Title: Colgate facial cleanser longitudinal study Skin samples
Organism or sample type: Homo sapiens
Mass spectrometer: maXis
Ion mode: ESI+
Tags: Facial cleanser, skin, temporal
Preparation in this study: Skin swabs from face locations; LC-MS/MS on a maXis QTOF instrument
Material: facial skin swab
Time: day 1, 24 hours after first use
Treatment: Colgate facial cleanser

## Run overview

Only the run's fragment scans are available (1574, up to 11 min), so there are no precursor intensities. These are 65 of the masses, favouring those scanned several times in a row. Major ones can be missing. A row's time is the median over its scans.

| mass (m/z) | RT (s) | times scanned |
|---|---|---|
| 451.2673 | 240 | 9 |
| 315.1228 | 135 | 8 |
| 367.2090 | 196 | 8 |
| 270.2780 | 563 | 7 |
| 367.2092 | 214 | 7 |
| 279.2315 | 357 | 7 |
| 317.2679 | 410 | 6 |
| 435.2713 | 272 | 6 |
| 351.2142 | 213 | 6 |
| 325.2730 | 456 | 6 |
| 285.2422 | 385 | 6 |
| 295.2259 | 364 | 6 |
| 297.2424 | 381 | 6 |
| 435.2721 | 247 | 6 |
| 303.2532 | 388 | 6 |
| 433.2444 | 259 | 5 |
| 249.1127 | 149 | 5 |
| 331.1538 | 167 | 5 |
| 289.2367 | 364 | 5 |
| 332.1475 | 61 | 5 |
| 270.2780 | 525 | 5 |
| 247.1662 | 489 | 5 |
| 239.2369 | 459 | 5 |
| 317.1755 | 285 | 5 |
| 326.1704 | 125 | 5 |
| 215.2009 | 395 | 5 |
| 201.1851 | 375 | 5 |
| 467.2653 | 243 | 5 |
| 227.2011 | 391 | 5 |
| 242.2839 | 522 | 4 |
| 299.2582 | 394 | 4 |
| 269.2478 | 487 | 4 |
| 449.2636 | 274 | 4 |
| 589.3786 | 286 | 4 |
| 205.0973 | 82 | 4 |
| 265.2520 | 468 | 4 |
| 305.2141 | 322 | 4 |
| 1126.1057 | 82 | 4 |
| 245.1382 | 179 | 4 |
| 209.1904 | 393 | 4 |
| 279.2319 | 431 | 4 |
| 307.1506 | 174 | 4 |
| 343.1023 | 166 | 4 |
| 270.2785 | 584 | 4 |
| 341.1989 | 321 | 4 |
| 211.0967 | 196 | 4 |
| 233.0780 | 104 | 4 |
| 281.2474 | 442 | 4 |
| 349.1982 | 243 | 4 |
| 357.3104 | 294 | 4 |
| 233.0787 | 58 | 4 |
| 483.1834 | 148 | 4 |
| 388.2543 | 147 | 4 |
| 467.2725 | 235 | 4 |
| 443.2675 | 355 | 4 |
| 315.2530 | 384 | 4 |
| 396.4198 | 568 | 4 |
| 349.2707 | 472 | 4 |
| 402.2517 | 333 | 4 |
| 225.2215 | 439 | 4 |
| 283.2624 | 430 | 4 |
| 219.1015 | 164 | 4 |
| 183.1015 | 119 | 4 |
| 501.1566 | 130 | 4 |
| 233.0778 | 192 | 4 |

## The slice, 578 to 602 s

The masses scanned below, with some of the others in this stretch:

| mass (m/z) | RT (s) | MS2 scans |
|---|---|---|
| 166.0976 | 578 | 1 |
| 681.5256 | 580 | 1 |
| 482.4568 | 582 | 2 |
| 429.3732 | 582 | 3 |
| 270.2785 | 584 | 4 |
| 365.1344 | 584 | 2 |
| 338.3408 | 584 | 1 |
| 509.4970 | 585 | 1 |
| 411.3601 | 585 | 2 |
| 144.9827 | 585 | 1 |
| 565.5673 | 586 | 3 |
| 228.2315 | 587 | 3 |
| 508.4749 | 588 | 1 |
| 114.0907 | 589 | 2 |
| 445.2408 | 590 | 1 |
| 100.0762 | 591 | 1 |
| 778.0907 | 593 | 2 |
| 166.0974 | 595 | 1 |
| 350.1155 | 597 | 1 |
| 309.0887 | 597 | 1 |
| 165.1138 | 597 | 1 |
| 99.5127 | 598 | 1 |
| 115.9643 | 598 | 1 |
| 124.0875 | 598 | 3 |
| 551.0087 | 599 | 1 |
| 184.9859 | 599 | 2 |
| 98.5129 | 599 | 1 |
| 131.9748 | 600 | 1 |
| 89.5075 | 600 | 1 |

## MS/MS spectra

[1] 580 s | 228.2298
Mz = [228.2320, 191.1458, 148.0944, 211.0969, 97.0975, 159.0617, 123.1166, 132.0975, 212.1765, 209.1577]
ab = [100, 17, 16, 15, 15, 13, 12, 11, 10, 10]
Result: Tentative composition C14H30NO+. A better scan would help confirm this.

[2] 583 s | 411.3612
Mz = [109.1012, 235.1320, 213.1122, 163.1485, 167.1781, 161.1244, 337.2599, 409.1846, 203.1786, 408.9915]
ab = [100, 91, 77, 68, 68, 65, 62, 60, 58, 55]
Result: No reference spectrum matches. No confident formula. Small ions: 167.1781 C12H23+, 163.1485 C12H19+, 109.1012 C8H13+.

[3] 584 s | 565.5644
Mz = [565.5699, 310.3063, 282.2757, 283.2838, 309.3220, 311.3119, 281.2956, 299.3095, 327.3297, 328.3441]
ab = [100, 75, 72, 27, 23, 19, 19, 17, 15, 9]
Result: Tentative composition C36H73N2O2+. Much of the strong signal is not assigned to this ion.

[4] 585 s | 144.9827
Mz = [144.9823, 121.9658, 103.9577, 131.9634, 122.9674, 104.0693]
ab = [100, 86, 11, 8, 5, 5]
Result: Likely chromium adduct ion: CrC2H7NO3+.

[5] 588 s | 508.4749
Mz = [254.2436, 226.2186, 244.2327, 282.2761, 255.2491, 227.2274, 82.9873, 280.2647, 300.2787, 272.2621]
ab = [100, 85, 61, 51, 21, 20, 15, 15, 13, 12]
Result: Tentative composition C32H62NO3+. A better scan would help confirm this. Much of the strong signal is not assigned to this ion.

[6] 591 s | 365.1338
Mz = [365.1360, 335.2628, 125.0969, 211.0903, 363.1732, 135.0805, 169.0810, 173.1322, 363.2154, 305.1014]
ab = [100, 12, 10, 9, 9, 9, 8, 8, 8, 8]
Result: Tentative composition C20H22NaO5+. This ion alone may not settle the call.

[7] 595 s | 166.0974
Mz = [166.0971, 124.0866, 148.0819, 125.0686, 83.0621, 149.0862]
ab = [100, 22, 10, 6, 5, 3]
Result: C8H12N3O+; most likely C8H11N3O as [M+H]+. No structure assigned.

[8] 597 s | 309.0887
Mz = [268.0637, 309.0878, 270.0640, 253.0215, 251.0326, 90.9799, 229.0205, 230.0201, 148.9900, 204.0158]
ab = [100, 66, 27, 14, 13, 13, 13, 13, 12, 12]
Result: Tentative composition C17H14ClN4+. A better scan would help confirm this.
Fragment ions: 268.0637 C15H11ClN3+ (loss of C2H3N); 309.0878 C17H14ClN4+ precursor

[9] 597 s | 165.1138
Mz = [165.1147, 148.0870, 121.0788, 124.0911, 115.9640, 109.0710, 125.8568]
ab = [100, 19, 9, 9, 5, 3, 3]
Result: Tentative composition C8H13N4+.

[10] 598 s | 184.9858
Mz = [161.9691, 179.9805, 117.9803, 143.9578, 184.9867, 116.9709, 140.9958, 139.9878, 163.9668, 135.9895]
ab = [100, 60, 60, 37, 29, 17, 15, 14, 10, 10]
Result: Likely inorganic or metal-containing ion.

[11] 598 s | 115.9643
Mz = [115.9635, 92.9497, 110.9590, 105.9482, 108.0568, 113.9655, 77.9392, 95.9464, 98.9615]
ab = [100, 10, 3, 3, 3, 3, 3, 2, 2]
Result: Likely inorganic or metal-containing ion. A better scan would help confirm this.

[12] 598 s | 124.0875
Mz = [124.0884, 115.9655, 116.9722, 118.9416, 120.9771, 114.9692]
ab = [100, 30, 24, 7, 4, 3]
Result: Likely inorganic or metal-containing ion.

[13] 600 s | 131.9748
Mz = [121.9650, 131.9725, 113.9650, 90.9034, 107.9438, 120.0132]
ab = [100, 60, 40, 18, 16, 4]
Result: Likely inorganic or metal-containing ion.

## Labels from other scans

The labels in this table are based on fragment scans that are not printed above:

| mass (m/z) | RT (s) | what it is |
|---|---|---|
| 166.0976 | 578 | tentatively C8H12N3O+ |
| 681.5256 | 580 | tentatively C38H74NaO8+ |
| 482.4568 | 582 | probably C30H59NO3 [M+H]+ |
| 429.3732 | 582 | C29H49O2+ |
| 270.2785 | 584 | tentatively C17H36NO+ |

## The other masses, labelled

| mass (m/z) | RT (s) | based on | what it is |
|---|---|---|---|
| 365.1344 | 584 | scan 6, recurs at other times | tentatively C20H22NaO5+ (perhaps background, or a peak's tail) |
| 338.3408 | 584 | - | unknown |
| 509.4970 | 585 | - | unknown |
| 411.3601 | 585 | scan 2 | unknown |
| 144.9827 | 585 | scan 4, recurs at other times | probably a chromium adduct ion (perhaps background, or a peak's tail) |
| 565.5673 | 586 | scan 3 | tentatively C36H73N2O2+ (the spectrum may be mixed) |
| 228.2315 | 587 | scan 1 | tentatively C14H30NO+ |
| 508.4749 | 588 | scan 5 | tentatively C32H62NO3+ (the spectrum may be mixed) |
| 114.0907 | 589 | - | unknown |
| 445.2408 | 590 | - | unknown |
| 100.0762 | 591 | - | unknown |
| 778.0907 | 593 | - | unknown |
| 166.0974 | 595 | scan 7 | probably C8H11N3O [M+H]+ |
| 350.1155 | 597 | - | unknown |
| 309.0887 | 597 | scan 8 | tentatively C17H14ClN4+ |
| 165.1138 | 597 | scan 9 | tentatively C8H13N4+ |
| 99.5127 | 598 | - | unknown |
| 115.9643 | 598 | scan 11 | probably an inorganic or metal-containing ion |
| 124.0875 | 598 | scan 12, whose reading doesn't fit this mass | unknown |
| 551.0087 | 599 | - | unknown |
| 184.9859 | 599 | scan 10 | probably an inorganic or metal-containing ion |
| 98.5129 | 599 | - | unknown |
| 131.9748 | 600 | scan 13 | probably an inorganic or metal-containing ion |
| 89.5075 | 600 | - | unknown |